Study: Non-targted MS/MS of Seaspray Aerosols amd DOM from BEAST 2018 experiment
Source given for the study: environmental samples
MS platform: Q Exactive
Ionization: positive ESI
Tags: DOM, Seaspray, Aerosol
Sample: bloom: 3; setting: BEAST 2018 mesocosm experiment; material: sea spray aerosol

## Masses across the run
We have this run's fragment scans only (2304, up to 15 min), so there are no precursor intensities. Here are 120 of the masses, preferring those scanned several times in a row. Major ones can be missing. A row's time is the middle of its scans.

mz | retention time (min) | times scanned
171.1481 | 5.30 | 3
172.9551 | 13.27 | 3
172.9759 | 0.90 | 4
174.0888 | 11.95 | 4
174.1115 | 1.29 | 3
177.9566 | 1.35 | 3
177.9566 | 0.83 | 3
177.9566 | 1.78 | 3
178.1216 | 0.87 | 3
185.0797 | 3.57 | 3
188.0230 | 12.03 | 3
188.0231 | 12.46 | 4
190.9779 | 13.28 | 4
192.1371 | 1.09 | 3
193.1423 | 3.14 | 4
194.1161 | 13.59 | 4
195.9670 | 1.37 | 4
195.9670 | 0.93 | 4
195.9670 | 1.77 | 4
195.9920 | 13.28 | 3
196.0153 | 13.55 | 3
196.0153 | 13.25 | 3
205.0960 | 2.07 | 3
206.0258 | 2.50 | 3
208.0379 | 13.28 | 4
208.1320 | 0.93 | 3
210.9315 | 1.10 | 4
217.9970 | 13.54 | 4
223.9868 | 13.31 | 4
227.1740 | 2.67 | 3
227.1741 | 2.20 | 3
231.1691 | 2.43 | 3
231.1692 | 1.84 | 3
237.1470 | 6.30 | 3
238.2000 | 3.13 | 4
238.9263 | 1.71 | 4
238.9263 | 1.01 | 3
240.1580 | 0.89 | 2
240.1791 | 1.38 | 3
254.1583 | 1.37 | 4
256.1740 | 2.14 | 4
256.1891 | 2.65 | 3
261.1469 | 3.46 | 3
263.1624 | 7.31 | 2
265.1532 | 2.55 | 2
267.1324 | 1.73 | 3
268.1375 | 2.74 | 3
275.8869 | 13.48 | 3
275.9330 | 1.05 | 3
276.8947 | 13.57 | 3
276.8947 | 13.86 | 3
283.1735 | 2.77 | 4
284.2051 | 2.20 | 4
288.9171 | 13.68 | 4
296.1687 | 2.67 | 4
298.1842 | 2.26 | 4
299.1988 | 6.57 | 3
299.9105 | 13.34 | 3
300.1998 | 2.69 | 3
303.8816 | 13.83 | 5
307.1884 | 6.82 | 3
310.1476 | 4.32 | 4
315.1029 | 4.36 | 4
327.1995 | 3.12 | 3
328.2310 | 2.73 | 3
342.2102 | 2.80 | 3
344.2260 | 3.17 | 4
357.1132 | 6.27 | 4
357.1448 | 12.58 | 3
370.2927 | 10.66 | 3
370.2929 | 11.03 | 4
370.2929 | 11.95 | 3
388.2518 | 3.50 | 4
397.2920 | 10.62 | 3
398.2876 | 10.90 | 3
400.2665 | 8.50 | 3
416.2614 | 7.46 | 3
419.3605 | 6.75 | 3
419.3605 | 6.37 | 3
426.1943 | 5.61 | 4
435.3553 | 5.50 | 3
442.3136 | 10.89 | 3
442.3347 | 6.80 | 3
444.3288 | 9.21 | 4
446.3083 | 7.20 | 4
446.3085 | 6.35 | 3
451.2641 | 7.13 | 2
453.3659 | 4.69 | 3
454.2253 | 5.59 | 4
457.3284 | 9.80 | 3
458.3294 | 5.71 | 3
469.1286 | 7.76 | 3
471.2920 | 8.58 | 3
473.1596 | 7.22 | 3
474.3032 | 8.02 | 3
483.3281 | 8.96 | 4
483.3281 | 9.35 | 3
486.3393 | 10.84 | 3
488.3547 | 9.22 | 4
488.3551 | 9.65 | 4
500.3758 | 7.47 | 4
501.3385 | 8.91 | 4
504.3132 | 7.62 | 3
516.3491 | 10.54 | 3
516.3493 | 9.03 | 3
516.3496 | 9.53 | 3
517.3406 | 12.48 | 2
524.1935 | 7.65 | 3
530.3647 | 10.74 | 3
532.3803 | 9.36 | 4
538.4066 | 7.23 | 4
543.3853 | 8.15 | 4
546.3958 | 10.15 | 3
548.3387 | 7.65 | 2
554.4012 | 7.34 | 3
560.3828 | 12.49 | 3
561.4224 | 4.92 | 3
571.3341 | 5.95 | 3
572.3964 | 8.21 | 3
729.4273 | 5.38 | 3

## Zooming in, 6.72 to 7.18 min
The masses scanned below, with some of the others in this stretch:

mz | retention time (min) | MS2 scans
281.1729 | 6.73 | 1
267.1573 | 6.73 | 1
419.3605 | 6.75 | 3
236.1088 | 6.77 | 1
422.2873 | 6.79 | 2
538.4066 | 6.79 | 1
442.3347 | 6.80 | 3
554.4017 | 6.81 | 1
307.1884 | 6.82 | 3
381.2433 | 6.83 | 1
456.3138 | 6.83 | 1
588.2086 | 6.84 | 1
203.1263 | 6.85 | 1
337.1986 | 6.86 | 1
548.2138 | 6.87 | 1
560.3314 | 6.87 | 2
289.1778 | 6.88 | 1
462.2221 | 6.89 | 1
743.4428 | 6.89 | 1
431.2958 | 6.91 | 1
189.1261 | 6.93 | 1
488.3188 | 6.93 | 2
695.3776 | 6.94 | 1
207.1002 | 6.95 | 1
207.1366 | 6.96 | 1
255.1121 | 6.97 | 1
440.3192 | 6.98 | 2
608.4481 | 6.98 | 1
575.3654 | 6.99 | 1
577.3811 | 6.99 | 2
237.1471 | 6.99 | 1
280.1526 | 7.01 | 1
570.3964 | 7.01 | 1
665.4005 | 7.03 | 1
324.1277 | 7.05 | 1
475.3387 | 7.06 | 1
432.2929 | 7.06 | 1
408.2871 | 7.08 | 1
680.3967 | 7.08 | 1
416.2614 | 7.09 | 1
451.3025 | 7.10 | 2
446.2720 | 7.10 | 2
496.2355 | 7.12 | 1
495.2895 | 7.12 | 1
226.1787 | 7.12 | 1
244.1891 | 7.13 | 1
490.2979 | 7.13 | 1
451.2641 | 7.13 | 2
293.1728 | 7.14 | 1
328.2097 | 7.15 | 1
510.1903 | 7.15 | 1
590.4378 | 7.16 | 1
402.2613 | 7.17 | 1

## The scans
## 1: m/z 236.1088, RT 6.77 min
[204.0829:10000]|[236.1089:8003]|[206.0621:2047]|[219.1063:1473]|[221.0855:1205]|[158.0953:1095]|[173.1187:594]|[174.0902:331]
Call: C13H18NOS+; most likely C13H17NOS as [M+H]+. No structure assigned. (p = 0.87).
Annotated peaks:
- 158.0953 C11H12N+ (C2H6OS lost)
- 204.0829 C12H14NS+ (CH4O lost)
- 206.0621 C11H12NOS+ (C2H6 lost)
- 219.1063 C13H17NS+•
- 221.0855 C12H15NOS+•
- 236.1089 C13H18NOS+ precursor
Structure candidates for C13H17NOS [M+H]+, most likely first:
- 11% CC1=CC(C)(C)Nc2ccc(S(C)=O)cc21 (in silico)
- 89% none of these

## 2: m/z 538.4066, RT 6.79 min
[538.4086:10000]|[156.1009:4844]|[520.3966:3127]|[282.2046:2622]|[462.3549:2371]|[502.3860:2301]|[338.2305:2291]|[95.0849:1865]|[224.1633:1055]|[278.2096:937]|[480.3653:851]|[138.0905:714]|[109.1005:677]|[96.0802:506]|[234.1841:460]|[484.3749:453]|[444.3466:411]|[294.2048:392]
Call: C31H56NO6+; most likely C31H55NO6 as [M+H]+. No structure assigned. (p = 0.74).
Annotated peaks:
- 95.0849 C7H11+
- 96.0802 C6H10N+
- 109.1005 C8H13+
- 138.0905 C8H12NO+
- 156.1009 C8H14NO2+
- 224.1633 C13H22NO2+
- 234.1841 C15H24NO+
- 278.2096 C17H28NO2+
- 282.2046 C16H28NO3+
- 294.2048 C17H28NO3+
- 338.2305 C19H32NO4+
- 462.3549 C28H48NO4+ (C3H8O2 lost)
- 480.3653 C28H50NO5+ (C3H6O lost)
- 484.3749 C31H50NO3+ (3 H2O lost)
- 502.3860 C31H52NO4+ (2 H2O lost)
- 520.3966 C31H54NO5+ (H2O lost)
- 538.4086 C31H56NO6+ precursor

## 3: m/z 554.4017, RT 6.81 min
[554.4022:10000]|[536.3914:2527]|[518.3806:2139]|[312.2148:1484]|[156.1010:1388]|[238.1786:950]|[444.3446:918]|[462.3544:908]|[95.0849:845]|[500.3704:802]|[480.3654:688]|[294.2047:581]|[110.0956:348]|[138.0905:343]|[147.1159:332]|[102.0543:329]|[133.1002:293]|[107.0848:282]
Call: The ion is C31H56NO7+. (p = 0.91).
Annotated peaks:
- 95.0849 C7H11+
- 102.0543 C4H8NO2+
- 107.0848 C8H11+
- 110.0956 C7H12N+
- 133.1002 C10H13+
- 138.0905 C8H12NO+
- 147.1159 C11H15+
- 156.1010 C8H14NO2+
- 238.1786 C14H24NO2+
- 294.2047 C17H28NO3+
- 312.2148 C17H30NO4+
- 444.3446 C28H46NO3+
- 462.3544 C28H48NO4+ (C3H8O3 lost)
- 480.3654 C28H50NO5+ (C3H6O2 lost)
- 500.3704 C31H50NO4+ (3 H2O lost)
- 518.3806 C31H52NO5+ (2 H2O lost)
- 536.3914 C31H54NO6+ (H2O lost)
- 554.4022 C31H56NO7+ precursor

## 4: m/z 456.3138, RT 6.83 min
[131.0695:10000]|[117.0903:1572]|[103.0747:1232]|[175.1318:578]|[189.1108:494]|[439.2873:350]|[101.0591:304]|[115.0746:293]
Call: C21H46NO9+; most likely C21H42O9 as [M+NH4]+. No structure assigned. (p = 0.99). Class: Organooxygen compounds.
Annotated peaks:
- 103.0747 C5H11O2+
- 117.0903 C6H13O2+
- 131.0695 C6H11O3+
- 175.1318 C9H19O3+
- 189.1108 C9H17O4+
Structure candidates for C21H42O9 [M+NH4]+, most likely first:
- 19% CC(O)COC(C)COC(C)COC(C)COC(C)COC(C)COC(C)C(=O)O (in silico)
- 8% CC(O)COC(C)COC(C)COC(C)COC(C)COC(C)COCCC(=O)O
- 73% none of these

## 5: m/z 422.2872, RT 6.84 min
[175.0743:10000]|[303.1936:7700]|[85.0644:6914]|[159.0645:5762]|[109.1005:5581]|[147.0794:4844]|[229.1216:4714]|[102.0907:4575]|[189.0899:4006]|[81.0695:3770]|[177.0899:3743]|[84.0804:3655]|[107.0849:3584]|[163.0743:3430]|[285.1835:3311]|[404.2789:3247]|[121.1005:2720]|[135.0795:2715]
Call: The ion is C24H40NO5+. (p = 0.94).
Annotated peaks:
- 81.0695 C6H9+
- 84.0804 C5H10N+
- 85.0644 C5H9O+
- 102.0907 C5H12NO+
- 107.0849 C8H11+
- 109.1005 C8H13+
- 121.1005 C9H13+
- 135.0795 C9H11O+
- 147.0794 C10H11O+
- 159.0645 C7H11O4+
- 163.0743 C10H11O2+
- 175.0743 C11H11O2+
- 177.0899 C11H13O2+
- 189.0899 C12H13O2+
- 229.1216 C15H17O2+
- 303.1936 C19H27O3+ (C5H13NO2 lost)

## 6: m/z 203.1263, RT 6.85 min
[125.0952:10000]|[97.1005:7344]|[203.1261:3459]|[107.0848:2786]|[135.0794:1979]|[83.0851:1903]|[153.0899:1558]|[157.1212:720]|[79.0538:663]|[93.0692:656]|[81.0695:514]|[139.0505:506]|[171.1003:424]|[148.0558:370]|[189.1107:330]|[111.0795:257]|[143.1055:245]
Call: [M+H]+ of C10H18O4; best candidate, uncertain: COC(=O)CCCCCCCC(=O)O. (p = 0.66).
Annotated peaks:
- 79.0538 C6H7+
- 81.0695 C6H9+ (C4H10O4 lost)
- 83.0851 C6H11+ (C4H8O4 lost)
- 93.0692 C7H9+
- 97.1005 C7H13+ (C3H6O4 lost)
- 107.0848 C8H11+
- 125.0952 C8H13O+ (C2H6O3 lost)
- 135.0794 C9H11O+
- 153.0899 C9H13O2+
- 157.1212 C9H17O2+ (CH2O2 lost)
- 171.1003 C9H15O3+ (CH4O lost)
- 203.1261 C10H19O4+ precursor
Structure candidates for C10H18O4 [M+H]+, most likely first:
- 66% COC(=O)CCCCCCCC(=O)O
- 9% Sebacic acid, O=C(O)CCCCCCCCC(=O)O
- 25% none of these

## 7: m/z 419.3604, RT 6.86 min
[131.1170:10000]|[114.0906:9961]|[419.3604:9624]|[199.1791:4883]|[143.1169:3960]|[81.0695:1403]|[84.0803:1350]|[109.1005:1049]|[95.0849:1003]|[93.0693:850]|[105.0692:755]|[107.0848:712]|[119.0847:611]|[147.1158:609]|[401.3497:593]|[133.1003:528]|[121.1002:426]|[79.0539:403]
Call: C26H47N2O2+; most likely C26H46N2O2 as [M+H]+. No structure assigned. (p = 0.87).
Annotated peaks:
- 79.0539 C6H7+
- 81.0695 C6H9+
- 84.0803 C5H10N+
- 93.0693 C7H9+
- 95.0849 C7H11+
- 105.0692 C8H9+
- 107.0848 C8H11+
- 109.1005 C8H13+
- 114.0906 C6H12NO+
- 119.0847 C9H11+
- 121.1002 C9H13+
- 131.1170 C6H15N2O+
- 133.1003 C10H13+
- 143.1169 C7H15N2O+
- 147.1158 C11H15+
- 199.1791 C11H23N2O+
- 401.3497 C26H45N2O+ (H2O lost)
- 419.3604 C26H47N2O2+ precursor

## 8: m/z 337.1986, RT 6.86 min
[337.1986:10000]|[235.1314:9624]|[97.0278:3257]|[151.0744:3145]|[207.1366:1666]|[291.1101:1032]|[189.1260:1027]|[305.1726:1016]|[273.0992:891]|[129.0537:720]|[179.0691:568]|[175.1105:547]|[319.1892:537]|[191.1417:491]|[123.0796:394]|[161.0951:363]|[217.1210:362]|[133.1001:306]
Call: C19H29O5+; most likely C19H28O5 as [M+H]+. No structure assigned. (p = 0.82).
Annotated peaks:
- 97.0278 C5H5O2+
- 123.0796 C8H11O+
- 129.0537 C6H9O3+
- 151.0744 C9H11O2+ (C10H18O3 lost)
- 175.1105 C12H15O+ (C7H14O4 lost)
- 179.0691 C10H11O3+ (C9H18O2 lost)
- 189.1260 C13H17O+ (C6H12O4 lost)
- 191.1417 C13H19O+ (C6H10O4 lost)
- 207.1366 C13H19O2+ (C6H10O3 lost)
- 235.1314 C14H19O3+ (C5H10O2 lost)
- 305.1726 C18H25O4+ (CH4O lost)
- 319.1892 C19H27O4+ (H2O lost)
- 337.1986 C19H29O5+ precursor

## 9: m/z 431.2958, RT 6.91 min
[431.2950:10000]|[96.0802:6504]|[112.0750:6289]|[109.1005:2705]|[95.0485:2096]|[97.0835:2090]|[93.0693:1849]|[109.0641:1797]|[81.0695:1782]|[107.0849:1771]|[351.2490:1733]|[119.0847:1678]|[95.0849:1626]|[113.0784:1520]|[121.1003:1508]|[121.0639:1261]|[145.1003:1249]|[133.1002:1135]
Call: Tentative composition C26H40NO4+. The selected precursor is its M+1 isotope peak. (p = 0.59)

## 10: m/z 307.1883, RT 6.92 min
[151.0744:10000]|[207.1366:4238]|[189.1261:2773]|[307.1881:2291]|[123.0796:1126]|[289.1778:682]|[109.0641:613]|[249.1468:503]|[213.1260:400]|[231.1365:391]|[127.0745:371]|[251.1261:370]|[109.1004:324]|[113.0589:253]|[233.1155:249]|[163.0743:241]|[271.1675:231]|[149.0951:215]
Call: The ion is C18H27O4+. (p = 0.97).
Annotated peaks:
- 109.0641 C7H9O+ (C11H18O3 lost)
- 123.0796 C8H11O+ (C10H16O3 lost)
- 151.0744 C9H11O2+ (C9H16O2 lost)
- 189.1261 C13H17O+ (C5H10O3 lost)
- 207.1366 C13H19O2+ (C5H8O2 lost)
- 249.1468 C15H21O3+ (C3H6O lost)
- 289.1778 C18H25O3+ (H2O lost)
- 307.1881 C18H27O4+ precursor

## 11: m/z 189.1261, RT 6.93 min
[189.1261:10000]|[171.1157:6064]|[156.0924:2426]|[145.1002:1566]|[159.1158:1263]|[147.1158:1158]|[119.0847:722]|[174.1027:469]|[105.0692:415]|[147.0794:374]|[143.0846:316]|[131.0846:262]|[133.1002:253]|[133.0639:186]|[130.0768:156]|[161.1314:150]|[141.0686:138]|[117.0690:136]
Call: The ion is C13H17O+. (p = 1.00).
Annotated peaks:
- 105.0692 C8H9+ (C5H8O lost)
- 119.0847 C9H11+ (C4H6O lost)
- 131.0846 C10H11+ (C3H6O lost)
- 133.1002 C10H13+ (C3H4O lost)
- 143.0846 C11H11+ (C2H6O lost)
- 145.1002 C11H13+ (C2H4O lost)
- 147.0794 C10H11O+ (C3H6 lost)
- 147.1158 C11H15+ (C2H2O lost)
- 156.0924 C12H12+•
- 159.1158 C12H15+ (CH2O lost)
- 171.1157 C13H15+ (H2O lost)
- 189.1261 C13H17O+ precursor

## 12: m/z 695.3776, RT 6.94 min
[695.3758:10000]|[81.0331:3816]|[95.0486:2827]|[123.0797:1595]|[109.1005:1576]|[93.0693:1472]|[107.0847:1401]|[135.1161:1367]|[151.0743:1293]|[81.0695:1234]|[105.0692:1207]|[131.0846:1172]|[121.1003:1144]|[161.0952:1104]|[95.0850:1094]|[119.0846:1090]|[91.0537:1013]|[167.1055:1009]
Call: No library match. Candidate ion formulas, none certain: C37H59O10S+, score 0.20. By mass alone: 135.1161 C10H15+, 131.0846 C10H11+, 123.0797 C8H11O+, 121.1003 C9H13+, 119.0846 C9H11+, 109.1005 C8H13+, 107.0847 C8H11+, 105.0692 C8H9+, 95.0850 C7H11+, 95.0486 C6H7O+, 93.0693 C7H9+, 91.0537 C7H7+, 81.0695 C6H9+, 81.0331 C5H5O+.

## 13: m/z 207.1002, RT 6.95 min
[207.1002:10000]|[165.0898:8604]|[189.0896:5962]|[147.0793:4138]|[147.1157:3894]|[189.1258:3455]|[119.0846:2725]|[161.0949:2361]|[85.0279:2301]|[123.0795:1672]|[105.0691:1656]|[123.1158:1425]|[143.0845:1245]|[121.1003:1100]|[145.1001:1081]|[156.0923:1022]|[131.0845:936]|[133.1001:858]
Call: The ion is C12H15O3+. (p = 1.00).
Annotated peaks:
- 85.0279 C4H5O2+ (C8H10O lost)
- 105.0691 C8H9+ (C4H6O3 lost)
- 119.0846 C9H11+ (C3H4O3 lost)
- 121.1003 C9H13+ (C3H2O3 lost)
- 123.0795 C8H11O+ (C4H4O2 lost)
- 123.1158 C9H15+ (C3O3 lost)
- 131.0845 C10H11+ (C2H4O3 lost)
- 133.1001 C10H13+ (C2H2O3 lost)
- 143.0845 C11H11+ (CH2O2 + H2O lost)
- 145.1001 C11H13+ (CH2O3 lost)
- 147.0793 C10H11O+ (C2H4O2 lost)
- 161.0949 C11H13O+ (CH2O2 lost)
- 165.0898 C10H13O2+ (C2H2O lost)
- 189.0896 C12H13O2+ (H2O lost)
- 207.1002 C12H15O3+ precursor

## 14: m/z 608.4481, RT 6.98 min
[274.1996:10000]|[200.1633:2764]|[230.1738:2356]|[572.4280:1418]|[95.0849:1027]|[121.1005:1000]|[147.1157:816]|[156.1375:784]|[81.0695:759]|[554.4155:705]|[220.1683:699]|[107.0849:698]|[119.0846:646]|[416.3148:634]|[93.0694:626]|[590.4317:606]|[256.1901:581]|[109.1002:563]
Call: The ion is C35H62NO7+. (p = 0.95).
Annotated peaks:
- 81.0695 C6H9+
- 93.0694 C7H9+
- 95.0849 C7H11+
- 107.0849 C8H11+
- 109.1002 C8H13+
- 119.0846 C9H11+
- 121.1005 C9H13+
- 147.1157 C11H15+
- 156.1375 C9H18NO+
- 200.1633 C11H22NO2+
- 220.1683 C14H22NO+
- 230.1738 C12H24NO3+
- 274.1996 C14H28NO4+
- 416.3148 C26H42NO3+ (C9H20O4 lost)
- 554.4155 C35H56NO4+ (3 H2O lost)
- 572.4280 C35H58NO5+ (2 H2O lost)

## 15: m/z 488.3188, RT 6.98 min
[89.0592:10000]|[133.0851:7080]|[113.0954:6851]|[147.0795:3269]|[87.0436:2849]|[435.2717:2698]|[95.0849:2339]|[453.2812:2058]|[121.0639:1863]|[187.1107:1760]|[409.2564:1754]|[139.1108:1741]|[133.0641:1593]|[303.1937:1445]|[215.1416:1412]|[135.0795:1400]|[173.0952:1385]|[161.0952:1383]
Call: C25H46NO8+; most likely C25H42O8 as [M+NH4]+. No structure assigned. (p = 0.97).
Annotated peaks:
- 87.0436 C4H7O2+
- 89.0592 C4H9O2+
- 95.0849 C7H11+
- 113.0954 C7H13O+
- 121.0639 C8H9O+
- 133.0641 C9H9O+
- 133.0851 C6H13O3+
- 135.0795 C9H11O+
- 139.1108 C9H15O+
- 147.0795 C10H11O+
- 161.0952 C11H13O+
- 173.0952 C12H13O+
- 187.1107 C13H15O+
- 215.1416 C15H19O+
- 409.2564 C23H37O6+
- 435.2717 C25H39O6+ (2 H2O + NH3 lost)
- 453.2812 C25H41O7+ (H2O + NH3 lost)

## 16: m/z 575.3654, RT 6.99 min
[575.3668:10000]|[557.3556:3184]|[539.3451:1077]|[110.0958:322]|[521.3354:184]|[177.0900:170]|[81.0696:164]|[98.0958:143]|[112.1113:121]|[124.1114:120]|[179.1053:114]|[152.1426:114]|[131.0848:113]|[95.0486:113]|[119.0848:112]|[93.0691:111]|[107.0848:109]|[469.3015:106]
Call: C32H51N2O7+; most likely C32H50N2O7 as [M+H]+. No structure assigned. (p = 0.72).
Annotated peaks:
- 81.0696 C6H9+
- 98.0958 C6H12N+
- 110.0958 C7H12N+
- 177.0900 C11H13O2+
- 521.3354 C32H45N2O4+ (3 H2O lost)
- 539.3451 C32H47N2O5+ (2 H2O lost)
- 557.3556 C32H49N2O6+ (H2O lost)
- 575.3668 C32H51N2O7+ precursor

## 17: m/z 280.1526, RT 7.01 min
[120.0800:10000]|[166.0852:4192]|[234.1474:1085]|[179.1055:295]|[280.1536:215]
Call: The ion is C15H22NO4+. (p = 1.00). Class: Carboxylic acids and derivatives.
Annotated peaks:
- 120.0800 C8H10N+ (C7H12O4 lost)
- 166.0852 C9H12NO2+ (C6H10O2 lost)
- 234.1474 C14H20NO2+ (CH2O2 lost)
- 280.1536 C15H22NO4+ precursor

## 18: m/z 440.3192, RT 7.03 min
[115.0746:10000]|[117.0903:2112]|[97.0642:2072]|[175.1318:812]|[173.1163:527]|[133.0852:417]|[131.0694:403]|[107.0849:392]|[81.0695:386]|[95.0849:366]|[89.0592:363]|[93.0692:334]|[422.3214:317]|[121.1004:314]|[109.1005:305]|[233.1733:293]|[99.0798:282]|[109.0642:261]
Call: C21H46NO8+; most likely C21H42O8 as [M+NH4]+. No structure assigned. (p = 0.95). Class: Organooxygen compounds.
Annotated peaks:
- 97.0642 C6H9O+
- 115.0746 C6H11O2+
- 117.0903 C6H13O2+
- 131.0694 C6H11O3+
- 133.0852 C6H13O3+
- 173.1163 C9H17O3+
- 175.1318 C9H19O3+
Structure candidates for C21H42O8 [M+NH4]+, most likely first:
- 13% CC(O)COC(C)COC(C)COC(C)COC(C)COC(C)COCC1CO1 (in silico)
- 87% none of these

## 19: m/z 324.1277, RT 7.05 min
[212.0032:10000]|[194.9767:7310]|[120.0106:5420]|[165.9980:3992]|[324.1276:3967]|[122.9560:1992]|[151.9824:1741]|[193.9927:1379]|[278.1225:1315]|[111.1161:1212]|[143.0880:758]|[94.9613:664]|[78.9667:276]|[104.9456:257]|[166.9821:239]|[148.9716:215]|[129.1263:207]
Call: C13H26NO4S2+; most likely C13H25NO4S2 as [M+H]+. No structure assigned. (p = 0.99). Class: Carboxylic acids and derivatives.
Annotated peaks:
- 94.9613 CH3OS2+
- 111.1161 C8H15+
- 120.0106 C3H6NO2S+
- 122.9560 C2H3O2S2+
- 143.0880 C8H15S+ (C5H11NO4S lost)
- 151.9824 C3H6NO2S2+ (C10H20O2 lost)
- 165.9980 C4H8NO2S2+ (C9H18O2 lost)
- 193.9927 C5H8NO3S2+ (C8H18O lost)
- 194.9767 C5H7O4S2+ (C8H19N lost)
- 212.0032 C5H10NO4S2+ (C8H16 lost)
- 278.1225 C12H24NO2S2+ (CH2O2 lost)
- 324.1276 C13H26NO4S2+ precursor
Structure candidates for C13H25NO4S2 [M+H]+, most likely first:
- 14% CCCCCCCCOC(=O)CSSCC(N)C(=O)O (in silico)
- 5% CCCCC(CC)COC(=O)CSSCC(N)C(=O)O (in silico)
- 81% none of these

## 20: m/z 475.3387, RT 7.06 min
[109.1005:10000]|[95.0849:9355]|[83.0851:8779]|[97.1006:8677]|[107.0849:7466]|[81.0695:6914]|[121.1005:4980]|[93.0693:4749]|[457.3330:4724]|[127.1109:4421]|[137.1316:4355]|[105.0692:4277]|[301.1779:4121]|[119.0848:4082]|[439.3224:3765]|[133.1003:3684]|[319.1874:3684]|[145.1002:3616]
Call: The ion is C29H47O5+. (p = 0.98).
Annotated peaks:
- 81.0695 C6H9+
- 83.0851 C6H11+
- 93.0693 C7H9+
- 95.0849 C7H11+
- 97.1006 C7H13+
- 105.0692 C8H9+
- 107.0849 C8H11+
- 109.1005 C8H13+
- 119.0848 C9H11+
- 121.1005 C9H13+
- 127.1109 C8H15O+
- 133.1003 C10H13+
- 137.1316 C10H17+
- 145.1002 C11H13+
- 301.1779 C19H25O3+ (C10H22O2 lost)
- 319.1874 C19H27O4+ (C10H20O lost)

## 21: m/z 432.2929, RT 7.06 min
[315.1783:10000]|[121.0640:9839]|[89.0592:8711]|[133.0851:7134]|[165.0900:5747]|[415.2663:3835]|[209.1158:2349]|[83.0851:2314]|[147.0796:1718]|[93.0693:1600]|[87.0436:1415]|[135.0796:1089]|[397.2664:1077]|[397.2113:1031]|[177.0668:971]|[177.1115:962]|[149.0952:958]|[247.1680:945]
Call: C22H42NO7+; most likely C22H38O7 as [M+NH4]+. No structure assigned. (p = 0.99).
Annotated peaks:
- 83.0851 C6H11+
- 87.0436 C4H7O2+
- 89.0592 C4H9O2+
- 93.0693 C7H9+
- 121.0640 C8H9O+
- 133.0851 C6H13O3+
- 135.0796 C9H11O+
- 147.0796 C10H11O+
- 149.0952 C10H13O+
- 165.0900 C10H13O2+
- 177.1115 C8H17O4+
- 209.1158 C12H17O3+
- 315.1783 C16H27O6+ (C6H15NO lost)
- 415.2663 C22H39O7+ (NH3 lost)

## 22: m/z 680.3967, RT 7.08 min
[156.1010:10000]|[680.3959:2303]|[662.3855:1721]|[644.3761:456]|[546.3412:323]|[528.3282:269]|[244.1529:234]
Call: Tentative composition C36H58NO11+. (p = 0.61).
Annotated peaks:
- 156.1010 C8H14NO2+
- 644.3761 C36H54NO9+ (2 H2O lost)
- 662.3855 C36H56NO10+ (H2O lost)
- 680.3959 C36H58NO11+ precursor

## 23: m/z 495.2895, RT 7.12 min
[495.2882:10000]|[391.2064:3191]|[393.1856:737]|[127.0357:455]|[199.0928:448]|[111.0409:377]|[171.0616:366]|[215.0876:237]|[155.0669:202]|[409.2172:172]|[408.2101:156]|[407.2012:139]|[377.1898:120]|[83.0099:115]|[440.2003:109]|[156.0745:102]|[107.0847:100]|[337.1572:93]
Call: Tentative composition C25H44NaO8+. (p = 0.80).
Annotated peaks:
- 111.0409 C4H8NaO2+
- 127.0357 C4H8NaO3+
- 155.0669 C6H12NaO3+
- 171.0616 C6H12NaO4+
- 199.0928 C8H16NaO4+
- 215.0876 C8H16NaO5+
- 391.2064 C20H32NaO6+ (C5H12O2 lost)
- 393.1856 C19H30NaO7+ (C6H14O lost)
- 407.2012 C20H32NaO7+ (C5H12O lost)
- 409.2172 C20H34NaO7+ (C5H10O lost)
- 495.2882 C25H44NaO8+ precursor

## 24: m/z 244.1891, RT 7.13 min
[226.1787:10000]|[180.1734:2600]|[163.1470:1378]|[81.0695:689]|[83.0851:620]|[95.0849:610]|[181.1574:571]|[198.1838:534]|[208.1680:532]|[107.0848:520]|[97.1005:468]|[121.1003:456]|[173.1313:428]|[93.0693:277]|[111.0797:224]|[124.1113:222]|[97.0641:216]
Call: C13H26NO3+; most likely C13H25NO3 as [M+H]+. No structure assigned. (p = 0.99). Class: Fatty Acyls.
Annotated peaks:
- 81.0695 C6H9+ (C7H17NO3 lost)
- 83.0851 C6H11+ (C7H15NO3 lost)
- 95.0849 C7H11+ (C6H15NO3 lost)
- 97.1005 C7H13+ (C6H13NO3 lost)
- 107.0848 C8H11+
- 121.1003 C9H13+
- 163.1470 C12H19+
- 173.1313 C13H17+
- 180.1734 C12H22N+ (CH2O2 + H2O lost)
- 181.1574 C12H21O+ (CH5NO2 lost)
- 198.1838 C12H24NO+ (CH2O2 lost)
- 208.1680 C13H22NO+ (2 H2O lost)
- 226.1787 C13H24NO2+ (H2O lost)
Structure candidates for C13H25NO3 [M+H]+, most likely first:
- 21% 13-amino-13-oxotridecanoic acid, NC(=O)CCCCCCCCCCCC(=O)O (in silico)
- 79% none of these

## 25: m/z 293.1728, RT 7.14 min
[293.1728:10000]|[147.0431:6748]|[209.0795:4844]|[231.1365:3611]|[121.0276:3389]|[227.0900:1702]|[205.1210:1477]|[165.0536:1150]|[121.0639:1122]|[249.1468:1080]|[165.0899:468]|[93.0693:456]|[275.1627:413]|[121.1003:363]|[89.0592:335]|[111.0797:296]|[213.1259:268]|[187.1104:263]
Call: The ion is C17H25O4+. (p = 0.98).
Annotated peaks:
- 93.0693 C7H9+
- 111.0797 C7H11O+ (C10H14O3 lost)
- 121.0276 C7H5O2+ (C10H20O2 lost)
- 121.0639 C8H9O+ (C9H16O3 lost)
- 121.1003 C9H13+ (C8H12O4 lost)
- 147.0431 C9H7O2+ (C8H18O2 lost)
- 165.0536 C9H9O3+ (C8H16O lost)
- 165.0899 C10H13O2+ (C7H12O2 lost)
- 205.1210 C13H17O2+ (C4H8O2 lost)
- 209.0795 C11H13O4+ (C6H12 lost)
- 231.1365 C15H19O2+ (C2H6O2 lost)
- 249.1468 C15H21O3+ (C2H4O lost)
- 275.1627 C17H23O3+ (H2O lost)
- 293.1728 C17H25O4+ precursor

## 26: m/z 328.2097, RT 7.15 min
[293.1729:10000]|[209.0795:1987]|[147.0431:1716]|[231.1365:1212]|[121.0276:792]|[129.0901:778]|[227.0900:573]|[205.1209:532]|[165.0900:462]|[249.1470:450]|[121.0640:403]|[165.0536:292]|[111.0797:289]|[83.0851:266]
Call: C17H30NO5+; most likely C17H26O5 as [M+NH4]+. No structure assigned. (p = 0.97). Class: Organooxygen compounds.
Annotated peaks:
- 121.0276 C7H5O2+
- 121.0640 C8H9O+
- 129.0901 C7H13O2+ (C10H17NO3 lost)
- 147.0431 C9H7O2+
- 165.0900 C10H13O2+ (C7H17NO3 lost)
- 227.0900 C11H15O5+ (C6H15N lost)
- 231.1365 C15H19O2+
- 249.1470 C15H21O3+
- 293.1729 C17H25O4+ (H2O + NH3 lost)

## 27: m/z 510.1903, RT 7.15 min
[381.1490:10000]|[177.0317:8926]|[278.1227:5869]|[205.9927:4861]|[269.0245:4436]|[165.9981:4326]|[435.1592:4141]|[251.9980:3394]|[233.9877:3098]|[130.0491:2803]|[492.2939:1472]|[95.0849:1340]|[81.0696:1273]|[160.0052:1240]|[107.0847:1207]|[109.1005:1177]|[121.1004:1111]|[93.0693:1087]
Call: C20H36N3O8S2+; most likely C20H35N3O8S2 as [M+H]+. No structure assigned. (p = 0.97). Class: Carboxylic acids and derivatives.
Annotated peaks:
- 81.0696 C6H9+
- 93.0693 C7H9+
- 95.0849 C7H11+
- 107.0847 C8H11+
- 109.1005 C8H13+
- 121.1004 C9H13+
- 130.0491 C5H8NO3+
- 160.0052 C5H6NO3S+
- 233.9877 C7H8NO4S2+
- 251.9980 C7H10NO5S2+
- 381.1490 C15H29N2O5S2+ (C5H7NO3 lost)
- 435.1592 C18H31N2O6S2+ (C2H5NO2 lost)

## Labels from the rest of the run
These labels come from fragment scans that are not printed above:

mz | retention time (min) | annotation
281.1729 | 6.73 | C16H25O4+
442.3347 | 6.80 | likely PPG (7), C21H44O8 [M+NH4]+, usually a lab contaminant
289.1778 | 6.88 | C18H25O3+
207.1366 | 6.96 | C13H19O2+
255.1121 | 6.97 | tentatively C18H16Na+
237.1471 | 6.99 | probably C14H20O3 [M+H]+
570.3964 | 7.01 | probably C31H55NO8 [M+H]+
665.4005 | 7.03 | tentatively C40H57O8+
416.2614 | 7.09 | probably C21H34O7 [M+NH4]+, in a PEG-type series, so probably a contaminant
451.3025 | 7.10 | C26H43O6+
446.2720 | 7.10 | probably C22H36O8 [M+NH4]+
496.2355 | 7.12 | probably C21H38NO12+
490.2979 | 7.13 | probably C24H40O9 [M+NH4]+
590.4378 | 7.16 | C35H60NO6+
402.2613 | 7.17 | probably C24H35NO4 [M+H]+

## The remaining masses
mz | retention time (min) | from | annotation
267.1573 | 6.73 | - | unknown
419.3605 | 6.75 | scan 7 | probably C26H46N2O2 [M+H]+
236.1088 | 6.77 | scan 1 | probably C13H17NOS [M+H]+
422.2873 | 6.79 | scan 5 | C24H40NO5+
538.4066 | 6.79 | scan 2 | probably C31H55NO6 [M+H]+
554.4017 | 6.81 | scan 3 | C31H56NO7+
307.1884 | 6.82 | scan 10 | C18H27O4+
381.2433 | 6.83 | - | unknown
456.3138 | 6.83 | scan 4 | probably C21H42O9 [M+NH4]+
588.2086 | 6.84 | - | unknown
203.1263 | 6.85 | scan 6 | tentatively COC(=O)CCCCCCCC(=O)O, C10H18O4 [M+H]+
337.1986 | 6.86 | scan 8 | probably C19H28O5 [M+H]+, in a PEG-type series, so probably a contaminant
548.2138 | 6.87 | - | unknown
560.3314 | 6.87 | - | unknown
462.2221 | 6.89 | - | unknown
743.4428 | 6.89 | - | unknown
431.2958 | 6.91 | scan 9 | perhaps an isotope peak of C26H40NO4+
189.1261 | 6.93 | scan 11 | C13H17O+
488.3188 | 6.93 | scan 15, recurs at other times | probably C25H42O8 [M+NH4]+ (perhaps background, or a peak's tail)
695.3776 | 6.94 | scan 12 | unknown
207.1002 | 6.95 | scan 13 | C12H15O3+
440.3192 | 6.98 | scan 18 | probably C21H42O8 [M+NH4]+
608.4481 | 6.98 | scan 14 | C35H62NO7+
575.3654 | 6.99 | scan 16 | probably C32H50N2O7 [M+H]+
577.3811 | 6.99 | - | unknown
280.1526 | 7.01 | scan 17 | C15H22NO4+
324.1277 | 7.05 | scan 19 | probably C13H25NO4S2 [M+H]+
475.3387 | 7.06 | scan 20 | C29H47O5+
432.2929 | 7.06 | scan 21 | probably C22H38O7 [M+NH4]+
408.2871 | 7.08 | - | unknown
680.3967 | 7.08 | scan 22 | tentatively C36H58NO11+
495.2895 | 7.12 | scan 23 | tentatively C25H44NaO8+
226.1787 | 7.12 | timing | probably [M+H-H2O]+ of the molecule that gives 244.1891 (C13H25NO3)
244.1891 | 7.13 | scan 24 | probably C13H25NO3 [M+H]+
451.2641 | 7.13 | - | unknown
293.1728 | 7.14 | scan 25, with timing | probably [M+H-H2O]+ of the molecule that gives 328.2097 (C17H26O5), in a PEG-type series, so probably a contaminant
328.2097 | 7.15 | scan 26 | probably C17H26O5 [M+NH4]+, in a PEG-type series, so probably a contaminant
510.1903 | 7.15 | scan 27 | probably C20H35N3O8S2 [M+H]+

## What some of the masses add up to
- At 7.13 min, 2 masses probably come from one molecule, C13H25NO3: 244.1891 [M+H]+ and 226.1787 [M+H-H2O]+.
- At 7.15 min, 2 masses probably come from one molecule, C17H26O5, in a PEG-type series, so probably a contaminant: 328.2097 [M+NH4]+ and 293.1728 [M+H-H2O]+.